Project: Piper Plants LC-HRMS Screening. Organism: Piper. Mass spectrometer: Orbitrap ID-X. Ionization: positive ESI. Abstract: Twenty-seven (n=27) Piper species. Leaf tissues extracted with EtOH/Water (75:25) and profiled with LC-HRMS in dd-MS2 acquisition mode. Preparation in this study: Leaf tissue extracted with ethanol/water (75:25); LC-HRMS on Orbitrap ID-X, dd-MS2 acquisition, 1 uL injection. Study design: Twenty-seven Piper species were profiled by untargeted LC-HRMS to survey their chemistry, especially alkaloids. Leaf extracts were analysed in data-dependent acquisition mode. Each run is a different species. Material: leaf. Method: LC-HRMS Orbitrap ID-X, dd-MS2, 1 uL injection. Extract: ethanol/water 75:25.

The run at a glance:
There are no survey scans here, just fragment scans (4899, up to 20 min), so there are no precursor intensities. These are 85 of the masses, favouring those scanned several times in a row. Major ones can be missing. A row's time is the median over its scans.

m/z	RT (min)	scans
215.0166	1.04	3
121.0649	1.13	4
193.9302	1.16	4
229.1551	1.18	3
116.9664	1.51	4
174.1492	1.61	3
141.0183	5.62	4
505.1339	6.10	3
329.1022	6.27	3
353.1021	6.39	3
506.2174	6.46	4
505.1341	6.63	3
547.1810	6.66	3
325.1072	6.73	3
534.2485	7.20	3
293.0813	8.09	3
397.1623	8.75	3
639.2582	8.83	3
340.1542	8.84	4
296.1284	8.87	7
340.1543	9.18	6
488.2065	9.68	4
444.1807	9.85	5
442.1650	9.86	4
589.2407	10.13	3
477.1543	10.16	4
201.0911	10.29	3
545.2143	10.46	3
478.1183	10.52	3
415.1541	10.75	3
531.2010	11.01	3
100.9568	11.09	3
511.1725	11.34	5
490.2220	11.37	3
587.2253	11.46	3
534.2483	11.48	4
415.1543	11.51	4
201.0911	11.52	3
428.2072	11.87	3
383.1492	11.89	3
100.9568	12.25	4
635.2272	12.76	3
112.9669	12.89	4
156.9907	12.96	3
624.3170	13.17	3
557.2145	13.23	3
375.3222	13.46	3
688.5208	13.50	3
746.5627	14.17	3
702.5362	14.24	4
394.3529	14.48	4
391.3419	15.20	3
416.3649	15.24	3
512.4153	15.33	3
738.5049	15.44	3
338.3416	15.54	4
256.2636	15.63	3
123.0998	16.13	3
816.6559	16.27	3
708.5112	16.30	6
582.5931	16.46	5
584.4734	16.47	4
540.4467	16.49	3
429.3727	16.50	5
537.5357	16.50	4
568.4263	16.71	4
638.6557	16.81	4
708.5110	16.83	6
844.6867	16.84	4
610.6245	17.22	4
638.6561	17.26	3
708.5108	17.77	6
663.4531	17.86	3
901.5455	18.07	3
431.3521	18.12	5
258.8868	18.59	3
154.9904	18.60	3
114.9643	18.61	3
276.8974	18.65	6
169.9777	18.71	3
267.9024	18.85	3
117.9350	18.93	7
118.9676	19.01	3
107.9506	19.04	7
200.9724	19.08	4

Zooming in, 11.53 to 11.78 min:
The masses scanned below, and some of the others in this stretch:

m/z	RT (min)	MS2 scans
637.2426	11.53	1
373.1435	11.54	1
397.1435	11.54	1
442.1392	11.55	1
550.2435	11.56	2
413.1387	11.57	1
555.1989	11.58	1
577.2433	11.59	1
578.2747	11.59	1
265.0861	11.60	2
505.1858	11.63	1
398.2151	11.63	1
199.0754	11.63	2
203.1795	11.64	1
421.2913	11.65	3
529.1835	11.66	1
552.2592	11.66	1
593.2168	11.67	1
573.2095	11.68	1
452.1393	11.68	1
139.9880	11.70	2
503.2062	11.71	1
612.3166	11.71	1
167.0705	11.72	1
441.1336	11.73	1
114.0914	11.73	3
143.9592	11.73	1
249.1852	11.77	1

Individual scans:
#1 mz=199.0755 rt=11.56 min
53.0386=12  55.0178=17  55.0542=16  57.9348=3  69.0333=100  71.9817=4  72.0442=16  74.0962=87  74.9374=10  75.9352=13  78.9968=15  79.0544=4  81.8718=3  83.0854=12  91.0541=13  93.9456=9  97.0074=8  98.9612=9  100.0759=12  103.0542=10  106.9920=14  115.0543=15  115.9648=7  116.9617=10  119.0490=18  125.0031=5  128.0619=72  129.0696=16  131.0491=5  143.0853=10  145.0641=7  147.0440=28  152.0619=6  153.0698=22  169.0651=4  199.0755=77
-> The ion is C13H11O2+. Confidence 1.00.
Assigned peaks:
- m/z 53.0386 C4H5+
- m/z 55.0178 C3H3O+
- m/z 69.0333 C4H5O+
- m/z 79.0544 C6H7+
- m/z 91.0541 C7H7+
- m/z 103.0542 C8H7+ loss of C5H4O2
- m/z 115.0543 C9H7+ loss of C4H4O2
- m/z 119.0490 C8H7O+ loss of C5H4O
- m/z 128.0619 C10H8+•
- m/z 129.0696 C10H9+ loss of C3H2O2
- m/z 131.0491 C9H7O+ loss of C4H4O
- m/z 143.0853 C11H11+ loss of C2O2
- m/z 145.0641 C10H9O+ loss of C3H2O
- m/z 147.0440 C9H7O2+ loss of C4H4
- m/z 153.0698 C12H9+ loss of CH2O2
- m/z 169.0651 C12H9O+ loss of CH2O
- m/z 199.0755 precursor

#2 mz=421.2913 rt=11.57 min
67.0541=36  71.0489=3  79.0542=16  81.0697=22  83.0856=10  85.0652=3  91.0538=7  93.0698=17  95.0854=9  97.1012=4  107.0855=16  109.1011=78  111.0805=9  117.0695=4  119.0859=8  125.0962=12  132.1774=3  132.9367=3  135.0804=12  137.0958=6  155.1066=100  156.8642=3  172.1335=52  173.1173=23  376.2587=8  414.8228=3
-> Tentative formulas, best first: C20H41N2O7+, score 0.59. If C20H41N2O7+: assigned product ions: 173.1173 C9H17O3+, 172.1335 C9H18NO2+, 155.1066 C9H15O2+, 137.0958 C9H13O+, 135.0804 C9H11O+, 125.0962 C8H13O+, 119.0859 C9H11+, 111.0805 C7H11O+, 109.1011 C8H13+, 107.0855 C8H11+, 97.1012 C7H13+, 95.0854 C7H11+, 93.0698 C7H9+, 91.0538 C7H7+, 83.0856 C6H11+, 81.0697 C6H9+, 79.0542 C6H7+, 67.0541 C5H7+. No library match.

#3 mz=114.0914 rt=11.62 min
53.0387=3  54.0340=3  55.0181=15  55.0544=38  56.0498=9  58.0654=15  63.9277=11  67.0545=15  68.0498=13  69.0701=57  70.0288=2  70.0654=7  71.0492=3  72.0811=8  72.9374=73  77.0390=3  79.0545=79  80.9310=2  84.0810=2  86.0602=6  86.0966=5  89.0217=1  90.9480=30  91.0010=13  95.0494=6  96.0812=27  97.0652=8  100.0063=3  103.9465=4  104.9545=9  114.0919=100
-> C6H12NO+; most likely C6H11NO as [M+H]+. No structure assigned. Confidence 0.79.
Structure candidates, most likely first:
- Caprolactam, OC1=NCCCCC1 as [M+H]+, p=12%
- Aminocaproic acid, NCCCCCC(=O)O as [M+H-H2O]+, p=4%
- Leucine, CC(C)CC(N)C(=O)O as [M+H-H2O]+, p=4%
- 3-iminohexan-2-one, CCCC(=N)C(C)=O as [M+H]+, p=3%
- other, p=77%
Assigned peaks:
- m/z 53.0387 C4H5+ loss of C2H7NO
- m/z 55.0181 C3H3O+ loss of C3H9N
- m/z 55.0544 C4H7+ loss of C2H5NO
- m/z 56.0498 C3H6N+ loss of C3H6O
- m/z 58.0654 C3H8N+ loss of C3H4O
- m/z 67.0545 C5H7+ loss of CH5NO
- m/z 68.0498 C4H6N+ loss of C2H6O
- m/z 69.0701 C5H9+ loss of CH3NO
- m/z 70.0654 C4H8N+ loss of C2H4O
- m/z 71.0492 C4H7O+ loss of C2H5N
- m/z 72.0811 C4H10N+ loss of C2H2O
- m/z 79.0545 C6H7+ loss of H2O + NH3
- m/z 86.0602 C4H8NO+ loss of C2H4
- m/z 86.0966 C5H12N+ loss of CO
- m/z 96.0812 C6H10N+ loss of H2O
- m/z 97.0652 C6H9O+ loss of NH3
- m/z 114.0919 precursor

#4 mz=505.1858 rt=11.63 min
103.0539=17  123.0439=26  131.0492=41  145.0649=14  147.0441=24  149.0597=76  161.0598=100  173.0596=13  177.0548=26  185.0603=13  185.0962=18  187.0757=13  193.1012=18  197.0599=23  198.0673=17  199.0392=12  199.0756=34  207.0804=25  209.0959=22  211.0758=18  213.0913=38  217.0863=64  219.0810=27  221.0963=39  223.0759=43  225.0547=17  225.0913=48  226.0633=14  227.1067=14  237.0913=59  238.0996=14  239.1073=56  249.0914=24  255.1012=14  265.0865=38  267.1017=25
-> Probably not a sample metabolite as such: calcium adduct ion, CaC17H39NO11S+. Confidence 0.55.

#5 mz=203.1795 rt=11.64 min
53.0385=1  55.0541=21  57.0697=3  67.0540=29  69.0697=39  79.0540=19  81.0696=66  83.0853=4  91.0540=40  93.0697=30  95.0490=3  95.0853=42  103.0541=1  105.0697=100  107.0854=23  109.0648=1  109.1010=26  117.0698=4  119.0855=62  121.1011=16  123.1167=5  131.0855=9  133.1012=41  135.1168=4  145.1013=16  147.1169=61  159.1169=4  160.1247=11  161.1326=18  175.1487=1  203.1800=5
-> The ion is C15H23+. Confidence 1.00.
Assigned peaks:
- m/z 55.0541 C4H7+
- m/z 67.0540 C5H7+
- m/z 69.0697 C5H9+
- m/z 79.0540 C6H7+
- m/z 81.0696 C6H9+
- m/z 83.0853 C6H11+
- m/z 91.0540 C7H7+
- m/z 93.0697 C7H9+
- m/z 95.0853 C7H11+
- m/z 105.0697 C8H9+ loss of C7H14
- m/z 107.0854 C8H11+ loss of C7H12
- m/z 109.1010 C8H13+ loss of C7H10
- m/z 119.0855 C9H11+ loss of C6H12
- m/z 121.1011 C9H13+ loss of C6H10
- m/z 123.1167 C9H15+ loss of C6H8
- m/z 131.0855 C10H11+ loss of C5H12
- m/z 133.1012 C10H13+ loss of C5H10
- m/z 135.1168 C10H15+ loss of C5H8
- m/z 145.1013 C11H13+ loss of C4H10
- m/z 147.1169 C11H15+ loss of C4H8
- m/z 159.1169 C12H15+ loss of C3H8
- m/z 160.1247 C12H16+•
- m/z 161.1326 C12H17+ loss of C3H6
- m/z 203.1800 precursor

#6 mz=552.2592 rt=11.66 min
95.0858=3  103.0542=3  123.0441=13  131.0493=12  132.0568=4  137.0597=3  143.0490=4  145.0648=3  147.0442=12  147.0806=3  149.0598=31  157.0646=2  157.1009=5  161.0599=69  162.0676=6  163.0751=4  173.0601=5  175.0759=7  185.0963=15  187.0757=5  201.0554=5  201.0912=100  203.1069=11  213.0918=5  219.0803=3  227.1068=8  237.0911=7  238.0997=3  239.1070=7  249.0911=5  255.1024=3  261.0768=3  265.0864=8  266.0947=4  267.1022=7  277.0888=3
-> Ion formula probably C31H38NO8+. Confidence 0.60.
Assigned peaks:
- m/z 123.0441 C7H7O2+
- m/z 131.0493 C9H7O+
- m/z 147.0442 C9H7O2+
- m/z 149.0598 C9H9O2+
- m/z 157.1009 C12H13+
- m/z 161.0599 C10H9O2+
- m/z 173.0601 C11H9O2+
- m/z 175.0759 C11H11O2+
- m/z 185.0963 C13H13O+
- m/z 187.0757 C12H11O2+
- m/z 201.0912 C13H13O2+
- m/z 203.1069 C13H15O2+
- m/z 213.0918 C14H13O2+
- m/z 227.1068 C15H15O2+
- m/z 237.0911 C16H13O2+
- m/z 239.1070 C16H15O2+
- m/z 249.0911 C17H13O2+
- m/z 265.0864 C17H13O3+
- m/z 267.1022 C17H15O3+

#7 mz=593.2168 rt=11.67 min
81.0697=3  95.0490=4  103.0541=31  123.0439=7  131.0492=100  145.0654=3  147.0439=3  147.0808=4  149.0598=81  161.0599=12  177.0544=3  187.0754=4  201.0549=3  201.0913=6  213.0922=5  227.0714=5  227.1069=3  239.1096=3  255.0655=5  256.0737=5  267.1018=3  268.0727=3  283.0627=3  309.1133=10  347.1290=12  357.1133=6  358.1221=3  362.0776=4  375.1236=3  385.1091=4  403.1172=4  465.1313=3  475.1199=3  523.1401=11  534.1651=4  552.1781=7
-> Small ions: 123.0439 C7H7O2+, 103.0541 C8H7+. Tentative formulas, best first: C31H38NaO8S+, score 0.13. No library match.

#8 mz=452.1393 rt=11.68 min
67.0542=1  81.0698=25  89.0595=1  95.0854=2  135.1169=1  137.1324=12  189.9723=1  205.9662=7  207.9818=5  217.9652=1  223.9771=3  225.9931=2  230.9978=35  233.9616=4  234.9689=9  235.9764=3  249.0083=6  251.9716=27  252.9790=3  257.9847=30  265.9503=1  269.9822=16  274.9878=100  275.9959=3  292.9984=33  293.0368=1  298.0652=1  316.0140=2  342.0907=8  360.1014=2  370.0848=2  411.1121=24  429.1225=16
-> Small ions: 137.1324 C10H17+, 81.0698 C6H9+. Tentative formulas, best first: C15H27NNaO13+, score 0.11. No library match.

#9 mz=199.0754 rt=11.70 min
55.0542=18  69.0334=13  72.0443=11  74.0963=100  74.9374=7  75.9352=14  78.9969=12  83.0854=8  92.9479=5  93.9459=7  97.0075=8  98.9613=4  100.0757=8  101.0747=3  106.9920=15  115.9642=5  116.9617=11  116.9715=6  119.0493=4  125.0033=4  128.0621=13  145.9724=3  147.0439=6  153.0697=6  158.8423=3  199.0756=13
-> The ion is C13H11O2+. A better scan would help confirm this. Much of the strong signal is not assigned to this ion.

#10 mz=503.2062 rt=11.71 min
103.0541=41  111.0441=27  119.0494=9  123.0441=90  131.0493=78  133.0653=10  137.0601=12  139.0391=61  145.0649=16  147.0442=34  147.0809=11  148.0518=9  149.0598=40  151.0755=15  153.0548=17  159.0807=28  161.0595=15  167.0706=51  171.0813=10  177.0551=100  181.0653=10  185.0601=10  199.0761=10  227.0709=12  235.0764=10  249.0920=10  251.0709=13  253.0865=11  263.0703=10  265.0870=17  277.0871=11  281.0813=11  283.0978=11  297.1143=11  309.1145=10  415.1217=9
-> Tentative formulas, best first: C30H31O7+, score 0.77. If C30H31O7+: assigned ions: 281.0813 C17H13O4+, 263.0703 C17H11O3+, 253.0865 C16H13O3+, 251.0709 C16H11O3+, 227.0709 C14H11O3+, 185.0601 C12H9O2+, 181.0653 C13H9O+, 177.0551 C10H9O3+, 167.0706 C9H11O3+, 161.0595 C10H9O2+, 159.0807 C11H11O+, 153.0548 C8H9O3+, 151.0755 C9H11O2+, 149.0598 C9H9O2+, 147.0809 C10H11O+, 147.0442 C9H7O2+, 145.0649 C10H9O+, 139.0391 C7H7O3+, 137.0601 C8H9O2+, 133.0653 C9H9O+, 131.0493 C9H7O+, 123.0441 C7H7O2+, 119.0494 C8H7O+, 111.0441 C6H7O2+, 103.0541 C8H7+. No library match.

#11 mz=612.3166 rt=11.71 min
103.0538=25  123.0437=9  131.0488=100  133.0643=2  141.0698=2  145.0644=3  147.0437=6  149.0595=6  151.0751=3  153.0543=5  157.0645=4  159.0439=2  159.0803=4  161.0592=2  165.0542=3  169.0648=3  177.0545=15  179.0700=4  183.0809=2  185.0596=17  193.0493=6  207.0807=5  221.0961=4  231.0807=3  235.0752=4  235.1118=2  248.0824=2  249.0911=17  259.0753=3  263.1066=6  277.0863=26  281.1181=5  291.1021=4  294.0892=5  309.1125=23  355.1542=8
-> Ion formula probably C34H46NO9+. This ion alone may not settle the call. Confidence 0.76.
Assigned peaks:
- m/z 103.0538 C8H7+
- m/z 123.0437 C7H7O2+
- m/z 131.0488 C9H7O+
- m/z 147.0437 C9H7O2+
- m/z 149.0595 C9H9O2+
- m/z 153.0543 C8H9O3+
- m/z 177.0545 C10H9O3+
- m/z 185.0596 C12H9O2+
- m/z 193.0493 C10H9O4+
- m/z 207.0807 C15H11O+
- m/z 221.0961 C16H13O+
- m/z 249.0911 C17H13O2+
- m/z 263.1066 C18H15O2+
- m/z 277.0863 C18H13O3+
- m/z 309.1125 C19H17O4+
- m/z 355.1542 C21H23O5+

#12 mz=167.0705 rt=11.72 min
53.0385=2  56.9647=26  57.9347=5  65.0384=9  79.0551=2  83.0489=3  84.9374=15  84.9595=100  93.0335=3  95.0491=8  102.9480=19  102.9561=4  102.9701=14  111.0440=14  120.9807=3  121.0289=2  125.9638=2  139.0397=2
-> Ion formula probably C9H11O3+. The call may need more than this one scan. Much of the strong signal is not assigned to this ion.

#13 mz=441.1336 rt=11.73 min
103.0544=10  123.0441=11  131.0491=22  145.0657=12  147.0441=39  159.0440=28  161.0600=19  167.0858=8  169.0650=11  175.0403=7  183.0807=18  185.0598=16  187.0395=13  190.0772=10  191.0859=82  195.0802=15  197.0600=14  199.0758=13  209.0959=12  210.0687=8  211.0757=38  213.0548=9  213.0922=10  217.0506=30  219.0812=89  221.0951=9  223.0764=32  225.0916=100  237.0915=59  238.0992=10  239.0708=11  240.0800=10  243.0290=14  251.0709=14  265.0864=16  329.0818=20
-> Probably not a sample metabolite as such: calcium adduct ion, CaC15H31NO9S+. Confidence 0.65.

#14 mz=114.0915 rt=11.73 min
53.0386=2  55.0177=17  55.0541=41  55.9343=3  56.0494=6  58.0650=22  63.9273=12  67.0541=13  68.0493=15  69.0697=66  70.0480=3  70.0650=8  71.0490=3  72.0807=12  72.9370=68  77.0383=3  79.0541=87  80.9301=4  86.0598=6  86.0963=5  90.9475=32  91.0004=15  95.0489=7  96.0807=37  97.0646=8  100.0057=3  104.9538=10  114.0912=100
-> C6H12NO+; most likely C6H11NO as [M+H]+. No structure assigned. Confidence 0.79.
Structure candidates, most likely first:
- Caprolactam, OC1=NCCCCC1 as [M+H]+, p=12%
- Aminocaproic acid, NCCCCCC(=O)O as [M+H-H2O]+, p=4%
- Leucine, CC(C)CC(N)C(=O)O as [M+H-H2O]+, p=4%
- 3-iminohexan-2-one, CCCC(=N)C(C)=O as [M+H]+, p=3%
- other, p=77%
Assigned peaks:
- m/z 55.0177 C3H3O+ loss of C3H9N
- m/z 55.0541 C4H7+ loss of C2H5NO
- m/z 56.0494 C3H6N+ loss of C3H6O
- m/z 58.0650 C3H8N+ loss of C3H4O
- m/z 67.0541 C5H7+ loss of CH5NO
- m/z 68.0493 C4H6N+ loss of C2H6O
- m/z 69.0697 C5H9+ loss of CH3NO
- m/z 70.0650 C4H8N+ loss of C2H4O
- m/z 72.0807 C4H10N+ loss of C2H2O
- m/z 79.0541 C6H7+ loss of H2O + NH3
- m/z 86.0598 C4H8NO+ loss of C2H4
- m/z 86.0963 C5H12N+ loss of CO
- m/z 96.0807 C6H10N+ loss of H2O
- m/z 97.0646 C6H9O+ loss of NH3
- m/z 114.0912 precursor

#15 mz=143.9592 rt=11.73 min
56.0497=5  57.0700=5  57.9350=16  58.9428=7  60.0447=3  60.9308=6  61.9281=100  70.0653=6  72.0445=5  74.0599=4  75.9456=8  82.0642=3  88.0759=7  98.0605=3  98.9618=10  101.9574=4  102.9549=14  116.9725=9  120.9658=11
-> Likely inorganic or metal-containing ion. Confidence 0.80.

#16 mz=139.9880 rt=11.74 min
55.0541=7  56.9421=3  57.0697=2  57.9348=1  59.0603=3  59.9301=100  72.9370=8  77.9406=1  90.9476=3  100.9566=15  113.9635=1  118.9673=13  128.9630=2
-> Likely inorganic or metal-containing ion. Confidence 0.80.

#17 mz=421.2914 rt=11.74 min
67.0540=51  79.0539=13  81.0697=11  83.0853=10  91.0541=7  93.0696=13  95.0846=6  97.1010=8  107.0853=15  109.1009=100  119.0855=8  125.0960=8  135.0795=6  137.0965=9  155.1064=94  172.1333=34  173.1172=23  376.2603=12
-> Tentative formulas, best first: C20H41N2O7+, score 0.57. If C20H41N2O7+: fragment formulas: 173.1172 C9H17O3+, 172.1333 C9H18NO2+, 155.1064 C9H15O2+, 137.0965 C9H13O+, 135.0795 C9H11O+, 125.0960 C8H13O+, 119.0855 C9H11+, 109.1009 C8H13+, 107.0853 C8H11+, 97.1010 C7H13+, 95.0846 C7H11+, 93.0696 C7H9+, 91.0541 C7H7+, 83.0853 C6H11+, 81.0697 C6H9+, 79.0539 C6H7+, 67.0540 C5H7+. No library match.

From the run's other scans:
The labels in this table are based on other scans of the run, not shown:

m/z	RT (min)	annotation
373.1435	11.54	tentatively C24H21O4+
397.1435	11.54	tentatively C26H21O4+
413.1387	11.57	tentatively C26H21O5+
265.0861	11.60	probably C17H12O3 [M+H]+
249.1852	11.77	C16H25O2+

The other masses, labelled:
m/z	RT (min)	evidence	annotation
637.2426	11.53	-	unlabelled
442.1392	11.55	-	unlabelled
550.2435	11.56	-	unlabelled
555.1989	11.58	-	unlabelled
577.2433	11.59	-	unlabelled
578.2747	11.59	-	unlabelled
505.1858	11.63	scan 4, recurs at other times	probably a calcium adduct ion (perhaps background, or a peak's tail)
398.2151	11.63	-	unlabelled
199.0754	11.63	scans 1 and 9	C13H11O2+
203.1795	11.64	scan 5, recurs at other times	C15H23+ (perhaps background, or a peak's tail)
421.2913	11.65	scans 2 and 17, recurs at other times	unlabelled (perhaps background, or a peak's tail)
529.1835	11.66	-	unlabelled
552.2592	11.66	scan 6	tentatively C31H38NO8+
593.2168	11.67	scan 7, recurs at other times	unlabelled (perhaps background, or a peak's tail)
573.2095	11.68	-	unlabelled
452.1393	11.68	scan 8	unlabelled
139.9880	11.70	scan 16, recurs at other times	probably an inorganic or metal-containing ion (perhaps background, or a peak's tail)
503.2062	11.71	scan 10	unlabelled
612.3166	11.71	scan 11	tentatively C34H46NO9+
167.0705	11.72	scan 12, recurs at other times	tentatively C9H11O3+ (the spectrum may be mixed) (perhaps background, or a peak's tail)
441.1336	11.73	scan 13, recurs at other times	probably a calcium adduct ion (perhaps background, or a peak's tail)
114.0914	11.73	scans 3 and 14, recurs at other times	probably C6H11NO [M+H]+ (perhaps background, or a peak's tail)
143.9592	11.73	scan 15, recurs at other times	probably an inorganic or metal-containing ion (perhaps background, or a peak's tail)